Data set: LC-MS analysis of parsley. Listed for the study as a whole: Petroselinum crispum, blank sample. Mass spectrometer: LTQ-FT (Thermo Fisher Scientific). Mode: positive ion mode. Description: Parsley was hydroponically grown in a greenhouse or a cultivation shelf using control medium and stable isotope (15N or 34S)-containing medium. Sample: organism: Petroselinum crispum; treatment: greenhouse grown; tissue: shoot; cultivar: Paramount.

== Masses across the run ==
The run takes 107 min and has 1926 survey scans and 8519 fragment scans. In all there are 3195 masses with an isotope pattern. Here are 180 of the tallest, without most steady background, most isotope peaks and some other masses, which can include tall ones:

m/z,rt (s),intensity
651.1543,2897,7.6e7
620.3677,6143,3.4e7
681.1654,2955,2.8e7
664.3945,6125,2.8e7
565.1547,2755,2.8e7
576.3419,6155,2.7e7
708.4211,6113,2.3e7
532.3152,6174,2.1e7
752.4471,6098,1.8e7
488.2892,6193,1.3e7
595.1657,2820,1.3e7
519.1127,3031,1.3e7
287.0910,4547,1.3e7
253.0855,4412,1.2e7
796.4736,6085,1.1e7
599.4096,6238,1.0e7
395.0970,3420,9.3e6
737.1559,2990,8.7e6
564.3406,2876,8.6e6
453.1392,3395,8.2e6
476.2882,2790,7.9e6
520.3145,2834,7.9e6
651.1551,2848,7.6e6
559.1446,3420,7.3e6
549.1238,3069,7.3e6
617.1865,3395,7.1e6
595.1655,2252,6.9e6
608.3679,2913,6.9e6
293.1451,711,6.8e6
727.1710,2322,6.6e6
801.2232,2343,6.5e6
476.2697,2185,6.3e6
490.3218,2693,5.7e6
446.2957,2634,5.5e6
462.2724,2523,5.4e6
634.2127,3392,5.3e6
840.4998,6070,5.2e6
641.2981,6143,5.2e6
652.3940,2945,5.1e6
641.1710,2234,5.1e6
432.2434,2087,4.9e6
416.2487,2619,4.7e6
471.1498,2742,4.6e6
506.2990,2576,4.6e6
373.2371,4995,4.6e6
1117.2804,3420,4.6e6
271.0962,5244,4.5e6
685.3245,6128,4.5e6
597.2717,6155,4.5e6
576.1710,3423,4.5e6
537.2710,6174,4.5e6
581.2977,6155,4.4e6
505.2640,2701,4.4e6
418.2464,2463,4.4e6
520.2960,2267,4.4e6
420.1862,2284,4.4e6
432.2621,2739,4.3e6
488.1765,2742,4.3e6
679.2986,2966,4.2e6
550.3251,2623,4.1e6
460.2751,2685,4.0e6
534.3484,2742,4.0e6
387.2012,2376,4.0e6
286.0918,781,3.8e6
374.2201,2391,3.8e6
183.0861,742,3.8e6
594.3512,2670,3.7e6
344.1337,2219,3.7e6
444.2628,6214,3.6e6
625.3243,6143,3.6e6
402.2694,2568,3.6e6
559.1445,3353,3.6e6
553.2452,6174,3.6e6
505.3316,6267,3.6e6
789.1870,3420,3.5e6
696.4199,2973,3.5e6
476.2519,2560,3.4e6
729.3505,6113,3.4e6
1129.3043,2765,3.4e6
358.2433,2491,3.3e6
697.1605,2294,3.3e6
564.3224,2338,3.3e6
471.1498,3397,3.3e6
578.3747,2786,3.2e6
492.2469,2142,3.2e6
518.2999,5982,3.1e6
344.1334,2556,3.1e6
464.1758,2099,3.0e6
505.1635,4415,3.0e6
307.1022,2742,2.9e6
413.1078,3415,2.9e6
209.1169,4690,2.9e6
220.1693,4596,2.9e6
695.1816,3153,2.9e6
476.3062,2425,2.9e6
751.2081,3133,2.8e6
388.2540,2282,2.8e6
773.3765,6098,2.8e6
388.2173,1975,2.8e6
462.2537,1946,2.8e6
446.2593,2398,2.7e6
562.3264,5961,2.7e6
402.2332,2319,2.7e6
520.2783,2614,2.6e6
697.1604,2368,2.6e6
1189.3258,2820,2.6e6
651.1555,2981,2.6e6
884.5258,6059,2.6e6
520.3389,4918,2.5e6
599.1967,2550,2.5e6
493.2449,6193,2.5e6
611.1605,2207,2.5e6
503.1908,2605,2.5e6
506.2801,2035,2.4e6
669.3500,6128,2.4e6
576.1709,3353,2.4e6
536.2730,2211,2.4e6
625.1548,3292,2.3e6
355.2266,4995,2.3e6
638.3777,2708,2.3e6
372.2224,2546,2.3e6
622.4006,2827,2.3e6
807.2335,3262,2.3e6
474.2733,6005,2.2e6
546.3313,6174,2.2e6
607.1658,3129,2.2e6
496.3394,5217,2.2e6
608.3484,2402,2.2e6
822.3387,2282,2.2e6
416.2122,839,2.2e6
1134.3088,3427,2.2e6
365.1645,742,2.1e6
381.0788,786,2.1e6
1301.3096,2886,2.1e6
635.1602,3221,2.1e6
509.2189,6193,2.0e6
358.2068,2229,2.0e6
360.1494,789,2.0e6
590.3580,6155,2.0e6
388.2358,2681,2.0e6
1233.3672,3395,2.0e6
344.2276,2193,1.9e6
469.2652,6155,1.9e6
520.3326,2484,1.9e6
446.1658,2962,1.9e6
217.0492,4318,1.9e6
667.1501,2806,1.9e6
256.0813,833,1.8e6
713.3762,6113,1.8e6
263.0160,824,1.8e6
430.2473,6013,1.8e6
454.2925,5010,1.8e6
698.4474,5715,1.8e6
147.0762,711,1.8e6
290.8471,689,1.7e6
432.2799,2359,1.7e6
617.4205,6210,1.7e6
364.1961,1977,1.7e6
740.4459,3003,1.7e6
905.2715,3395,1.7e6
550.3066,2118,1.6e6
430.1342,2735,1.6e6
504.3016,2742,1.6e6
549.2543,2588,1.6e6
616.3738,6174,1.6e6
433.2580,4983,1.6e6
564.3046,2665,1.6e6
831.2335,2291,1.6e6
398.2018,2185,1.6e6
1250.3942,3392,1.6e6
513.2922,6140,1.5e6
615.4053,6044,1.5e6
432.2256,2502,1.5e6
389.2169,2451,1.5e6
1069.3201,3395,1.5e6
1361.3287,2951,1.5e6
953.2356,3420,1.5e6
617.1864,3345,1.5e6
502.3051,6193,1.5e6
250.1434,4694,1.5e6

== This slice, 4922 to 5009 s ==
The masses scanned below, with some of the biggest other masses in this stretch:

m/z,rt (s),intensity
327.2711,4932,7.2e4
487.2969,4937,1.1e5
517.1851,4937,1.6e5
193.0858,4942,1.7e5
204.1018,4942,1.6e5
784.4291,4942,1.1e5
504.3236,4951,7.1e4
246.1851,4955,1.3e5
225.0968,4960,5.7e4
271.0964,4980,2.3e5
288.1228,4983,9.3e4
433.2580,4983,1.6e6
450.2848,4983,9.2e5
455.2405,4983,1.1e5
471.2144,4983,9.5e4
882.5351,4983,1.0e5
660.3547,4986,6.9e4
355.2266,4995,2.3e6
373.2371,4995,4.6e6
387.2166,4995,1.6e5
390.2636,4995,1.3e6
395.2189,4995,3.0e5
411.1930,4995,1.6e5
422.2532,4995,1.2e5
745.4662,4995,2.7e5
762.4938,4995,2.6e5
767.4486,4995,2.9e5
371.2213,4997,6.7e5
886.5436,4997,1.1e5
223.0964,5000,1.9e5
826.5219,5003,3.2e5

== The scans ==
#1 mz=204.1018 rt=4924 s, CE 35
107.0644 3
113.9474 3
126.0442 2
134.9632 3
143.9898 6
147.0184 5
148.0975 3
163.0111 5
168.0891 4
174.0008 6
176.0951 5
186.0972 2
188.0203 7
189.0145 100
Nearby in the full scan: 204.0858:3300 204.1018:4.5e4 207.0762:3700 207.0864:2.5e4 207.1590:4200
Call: Ion formula probably C12H14NO2+. A better scan would help confirm this. Much of the strong signal is not assigned to this ion.

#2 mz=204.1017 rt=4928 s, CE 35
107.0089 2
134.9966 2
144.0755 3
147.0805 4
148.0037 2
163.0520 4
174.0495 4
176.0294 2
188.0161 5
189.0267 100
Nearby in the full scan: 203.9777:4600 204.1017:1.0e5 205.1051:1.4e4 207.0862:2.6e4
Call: Ion formula probably C12H14NO2+. A better scan would help confirm this. Much of the strong signal is not assigned to this ion.

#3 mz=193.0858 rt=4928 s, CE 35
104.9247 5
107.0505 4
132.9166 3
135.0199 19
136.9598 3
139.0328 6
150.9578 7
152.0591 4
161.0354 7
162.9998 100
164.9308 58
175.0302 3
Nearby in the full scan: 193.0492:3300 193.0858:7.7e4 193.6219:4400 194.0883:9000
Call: Ion formula probably C11H13O3+. A better scan would help confirm this. Much of the strong signal is not assigned to this ion.

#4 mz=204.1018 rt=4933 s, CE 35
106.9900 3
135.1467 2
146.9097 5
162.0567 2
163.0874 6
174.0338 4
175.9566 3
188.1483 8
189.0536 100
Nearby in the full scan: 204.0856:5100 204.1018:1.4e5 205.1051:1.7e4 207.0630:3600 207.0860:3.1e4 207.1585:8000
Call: Ion formula probably C12H14NO2+. A better scan would help confirm this. Much of the strong signal is not assigned to this ion.

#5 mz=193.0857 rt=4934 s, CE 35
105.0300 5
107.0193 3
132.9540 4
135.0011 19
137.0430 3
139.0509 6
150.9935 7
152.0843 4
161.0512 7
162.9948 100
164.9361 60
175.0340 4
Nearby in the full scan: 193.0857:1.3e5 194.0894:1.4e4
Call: Ion formula probably C11H13O3+. A better scan would help confirm this. Much of the strong signal is not assigned to this ion.

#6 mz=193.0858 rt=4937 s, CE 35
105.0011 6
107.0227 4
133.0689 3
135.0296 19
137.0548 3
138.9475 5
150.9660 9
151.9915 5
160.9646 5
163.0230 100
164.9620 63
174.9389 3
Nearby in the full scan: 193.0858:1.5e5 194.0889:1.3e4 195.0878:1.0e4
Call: Ion formula probably C11H13O3+. A better scan would help confirm this. Much of the strong signal is not assigned to this ion.

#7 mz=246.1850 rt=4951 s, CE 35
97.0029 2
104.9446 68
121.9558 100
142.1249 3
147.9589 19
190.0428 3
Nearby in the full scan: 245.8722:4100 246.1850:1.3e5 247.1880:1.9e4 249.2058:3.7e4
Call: Ion formula probably C16H24NO+. Much of the strong signal is not assigned to this ion.

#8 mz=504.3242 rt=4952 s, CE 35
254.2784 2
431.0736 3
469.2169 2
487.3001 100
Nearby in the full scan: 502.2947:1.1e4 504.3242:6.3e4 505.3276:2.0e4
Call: Formula candidates: C36H42NO+ 0.14.

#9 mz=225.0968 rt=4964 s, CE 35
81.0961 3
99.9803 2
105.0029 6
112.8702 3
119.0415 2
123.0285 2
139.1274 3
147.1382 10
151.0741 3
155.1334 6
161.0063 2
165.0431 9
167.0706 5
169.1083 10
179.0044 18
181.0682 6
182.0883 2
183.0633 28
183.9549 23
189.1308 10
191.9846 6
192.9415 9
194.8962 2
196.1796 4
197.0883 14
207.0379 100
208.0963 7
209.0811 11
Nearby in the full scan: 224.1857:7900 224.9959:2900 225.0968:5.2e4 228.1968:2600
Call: Not annotated.

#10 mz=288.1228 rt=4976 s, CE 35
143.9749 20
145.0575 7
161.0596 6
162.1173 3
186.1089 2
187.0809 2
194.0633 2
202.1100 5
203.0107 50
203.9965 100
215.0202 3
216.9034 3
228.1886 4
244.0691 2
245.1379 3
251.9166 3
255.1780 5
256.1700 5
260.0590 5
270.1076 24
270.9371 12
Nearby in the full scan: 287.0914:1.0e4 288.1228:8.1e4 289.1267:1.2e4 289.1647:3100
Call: Ion formula probably C16H18NO4+. Much of the strong signal is not assigned to this ion.

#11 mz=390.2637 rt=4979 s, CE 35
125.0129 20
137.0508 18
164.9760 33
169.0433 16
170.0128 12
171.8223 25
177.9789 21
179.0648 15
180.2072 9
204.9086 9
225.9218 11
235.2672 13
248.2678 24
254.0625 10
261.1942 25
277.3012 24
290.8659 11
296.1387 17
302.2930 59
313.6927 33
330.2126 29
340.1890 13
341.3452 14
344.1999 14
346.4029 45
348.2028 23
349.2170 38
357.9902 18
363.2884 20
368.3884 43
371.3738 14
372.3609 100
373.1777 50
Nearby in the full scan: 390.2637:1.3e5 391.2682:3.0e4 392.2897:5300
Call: Ion formula probably C23H36NO4+. Much of the strong signal is not assigned to this ion.

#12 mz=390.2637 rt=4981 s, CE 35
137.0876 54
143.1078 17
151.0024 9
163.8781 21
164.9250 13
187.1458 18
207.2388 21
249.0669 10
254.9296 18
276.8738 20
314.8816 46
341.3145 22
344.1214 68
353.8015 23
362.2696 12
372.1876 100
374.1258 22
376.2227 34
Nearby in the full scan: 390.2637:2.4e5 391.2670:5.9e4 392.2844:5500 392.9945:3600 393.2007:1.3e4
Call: Ion formula probably C23H36NO4+. Much of the strong signal is not assigned to this ion.

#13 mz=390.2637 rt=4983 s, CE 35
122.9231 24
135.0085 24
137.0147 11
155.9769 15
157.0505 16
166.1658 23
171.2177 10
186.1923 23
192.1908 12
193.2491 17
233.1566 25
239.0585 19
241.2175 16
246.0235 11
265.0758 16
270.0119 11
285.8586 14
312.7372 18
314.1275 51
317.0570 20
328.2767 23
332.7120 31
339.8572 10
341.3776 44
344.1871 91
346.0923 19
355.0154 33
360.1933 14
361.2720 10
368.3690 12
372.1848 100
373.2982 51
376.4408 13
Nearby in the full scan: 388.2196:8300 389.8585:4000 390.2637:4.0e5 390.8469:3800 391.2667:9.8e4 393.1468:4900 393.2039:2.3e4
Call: Ion formula probably C23H36NO4+. Much of the strong signal is not assigned to this ion.

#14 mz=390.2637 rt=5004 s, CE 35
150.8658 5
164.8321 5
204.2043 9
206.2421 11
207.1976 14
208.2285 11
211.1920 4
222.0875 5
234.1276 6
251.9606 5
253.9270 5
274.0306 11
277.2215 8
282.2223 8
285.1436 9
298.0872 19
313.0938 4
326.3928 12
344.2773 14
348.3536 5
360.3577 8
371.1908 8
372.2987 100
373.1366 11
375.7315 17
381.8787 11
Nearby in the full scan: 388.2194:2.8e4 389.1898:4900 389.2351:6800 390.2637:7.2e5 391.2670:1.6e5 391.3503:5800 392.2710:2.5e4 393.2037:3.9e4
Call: Ion formula probably C23H36NO4+. Much of the strong signal is not assigned to this ion.

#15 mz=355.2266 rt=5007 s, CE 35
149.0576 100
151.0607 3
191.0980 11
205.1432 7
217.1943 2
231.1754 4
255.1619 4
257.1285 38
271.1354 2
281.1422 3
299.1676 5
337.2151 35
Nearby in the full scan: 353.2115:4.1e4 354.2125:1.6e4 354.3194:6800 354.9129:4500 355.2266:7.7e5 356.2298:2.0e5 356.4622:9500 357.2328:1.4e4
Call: Ion formula probably C23H31O3+. Much of the strong signal is not assigned to this ion.

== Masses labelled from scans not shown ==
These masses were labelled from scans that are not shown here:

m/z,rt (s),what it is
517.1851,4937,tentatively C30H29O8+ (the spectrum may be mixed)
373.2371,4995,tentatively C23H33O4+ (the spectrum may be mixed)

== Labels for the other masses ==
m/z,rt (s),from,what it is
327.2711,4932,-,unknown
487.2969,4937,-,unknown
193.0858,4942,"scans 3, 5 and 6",tentatively C11H13O3+ (the spectrum may be mixed)
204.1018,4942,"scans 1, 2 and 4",tentatively C12H14NO2+ (the spectrum may be mixed)
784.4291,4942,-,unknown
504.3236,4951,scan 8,unknown
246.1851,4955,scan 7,tentatively C16H24NO+ (the spectrum may be mixed)
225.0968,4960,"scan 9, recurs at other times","unknown (perhaps background, or a peak's tail)"
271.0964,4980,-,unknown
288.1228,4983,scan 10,tentatively C16H18NO4+ (the spectrum may be mixed)
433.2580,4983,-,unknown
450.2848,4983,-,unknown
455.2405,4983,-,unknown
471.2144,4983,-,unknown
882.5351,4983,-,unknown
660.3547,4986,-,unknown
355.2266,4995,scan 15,tentatively C23H31O3+ (the spectrum may be mixed)
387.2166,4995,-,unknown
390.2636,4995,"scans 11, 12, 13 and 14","tentatively C23H36NO4+ (the spectrum may be mixed), which with 395.2189, 411.1930, 745.4662, 767.4486 and 762.4938 fits [M+NH4]+ of C23H32O4"
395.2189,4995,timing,probably [M+Na]+ of the molecule that gives 390.2636 (tentatively C23H32O4)
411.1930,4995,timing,probably [M+K]+ of the molecule that gives 390.2636 (tentatively C23H32O4)
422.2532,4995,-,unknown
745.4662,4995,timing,probably [2M+H]+ of the molecule that gives 390.2636 (tentatively C23H32O4)
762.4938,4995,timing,probably [2M+NH4]+ of the molecule that gives 390.2636 (tentatively C23H32O4)
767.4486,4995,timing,probably [2M+Na]+ of the molecule that gives 390.2636 (tentatively C23H32O4)
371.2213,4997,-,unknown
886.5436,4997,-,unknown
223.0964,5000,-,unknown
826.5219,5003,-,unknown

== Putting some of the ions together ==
- At 4995 s, 6 masses probably come from one molecule, C23H32O4: 390.2636 [M+NH4]+, 395.2189 [M+Na]+, 411.1930 [M+K]+, 745.4662 [2M+H]+, 767.4486 [2M+Na]+ and 762.4938 [2M+NH4]+.